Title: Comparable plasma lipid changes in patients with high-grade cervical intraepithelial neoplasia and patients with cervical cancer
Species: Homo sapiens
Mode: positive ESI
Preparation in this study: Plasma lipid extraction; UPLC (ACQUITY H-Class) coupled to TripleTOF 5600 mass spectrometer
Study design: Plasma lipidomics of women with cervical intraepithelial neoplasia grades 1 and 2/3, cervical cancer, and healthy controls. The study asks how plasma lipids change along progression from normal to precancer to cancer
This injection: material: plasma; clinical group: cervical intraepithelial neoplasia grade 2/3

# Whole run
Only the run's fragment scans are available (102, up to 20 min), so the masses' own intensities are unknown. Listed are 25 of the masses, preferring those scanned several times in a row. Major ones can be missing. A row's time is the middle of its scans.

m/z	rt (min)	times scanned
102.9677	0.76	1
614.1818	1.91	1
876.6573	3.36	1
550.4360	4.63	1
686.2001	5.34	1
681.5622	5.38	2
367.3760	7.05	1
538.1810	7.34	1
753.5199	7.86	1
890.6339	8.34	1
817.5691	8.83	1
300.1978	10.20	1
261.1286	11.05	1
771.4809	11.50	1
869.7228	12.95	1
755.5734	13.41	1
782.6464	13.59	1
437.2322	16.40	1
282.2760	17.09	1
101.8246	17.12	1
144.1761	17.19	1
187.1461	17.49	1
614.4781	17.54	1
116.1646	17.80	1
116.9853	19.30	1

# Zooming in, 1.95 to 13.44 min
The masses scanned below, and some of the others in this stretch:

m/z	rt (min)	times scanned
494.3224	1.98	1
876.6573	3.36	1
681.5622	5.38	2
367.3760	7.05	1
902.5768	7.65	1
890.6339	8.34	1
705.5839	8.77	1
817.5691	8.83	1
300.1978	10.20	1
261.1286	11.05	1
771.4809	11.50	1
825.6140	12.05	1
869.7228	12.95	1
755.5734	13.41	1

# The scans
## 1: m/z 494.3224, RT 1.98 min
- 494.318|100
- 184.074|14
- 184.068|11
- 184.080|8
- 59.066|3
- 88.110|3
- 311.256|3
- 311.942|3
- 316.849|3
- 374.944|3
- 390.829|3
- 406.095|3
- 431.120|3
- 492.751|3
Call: Probably LPC 16:1, C24H48NO7P, as [M+H]+.

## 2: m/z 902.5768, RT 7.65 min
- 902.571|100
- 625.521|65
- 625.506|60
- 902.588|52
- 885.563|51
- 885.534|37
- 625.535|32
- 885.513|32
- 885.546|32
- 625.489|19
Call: Best ion formula, uncertain: C45H85NNaO15+. This ion alone may not settle the call. Confidence 0.60.
Annotated peaks:
- 625.489 C33H69O10+
- 625.521 C39H70NaO4+
- 885.546 C45H82NaO15+
- 885.563 C45H82NaO15+
- 902.571 C45H85NNaO15+ precursor
- 902.588 C45H85NNaO15+ precursor

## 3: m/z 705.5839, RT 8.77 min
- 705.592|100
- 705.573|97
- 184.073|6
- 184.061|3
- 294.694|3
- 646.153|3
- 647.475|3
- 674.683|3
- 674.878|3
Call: A weak lead: SM 34:0;O2, C39H81N2O6P, [M+H]+.

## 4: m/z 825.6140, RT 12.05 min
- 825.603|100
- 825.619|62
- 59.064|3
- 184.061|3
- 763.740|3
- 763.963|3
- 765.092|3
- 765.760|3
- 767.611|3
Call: Best ion formula, uncertain: C47H87NO8P+. What was isolated is the M+1 isotope of that ion.

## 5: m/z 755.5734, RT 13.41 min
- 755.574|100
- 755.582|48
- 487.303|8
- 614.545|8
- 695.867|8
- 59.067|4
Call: A weak lead: PE-Cer 40:4;O3, C42H79N2O7P, [M+H]+. Confidence 0.67.

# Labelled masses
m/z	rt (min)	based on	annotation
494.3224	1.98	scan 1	likely LPC 16:1, C24H48NO7P [M+H]+
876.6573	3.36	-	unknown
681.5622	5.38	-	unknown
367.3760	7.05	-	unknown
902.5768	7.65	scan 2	tentatively C45H85NNaO15+
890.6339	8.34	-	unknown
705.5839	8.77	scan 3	tentatively SM 34:0;O2, C39H81N2O6P [M+H]+
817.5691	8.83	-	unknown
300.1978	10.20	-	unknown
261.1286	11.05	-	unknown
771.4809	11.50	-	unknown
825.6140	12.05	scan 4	perhaps an isotope peak of C47H87NO8P+
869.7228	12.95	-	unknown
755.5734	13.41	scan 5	tentatively PE-Cer 40:4;O3, C42H79N2O7P [M+H]+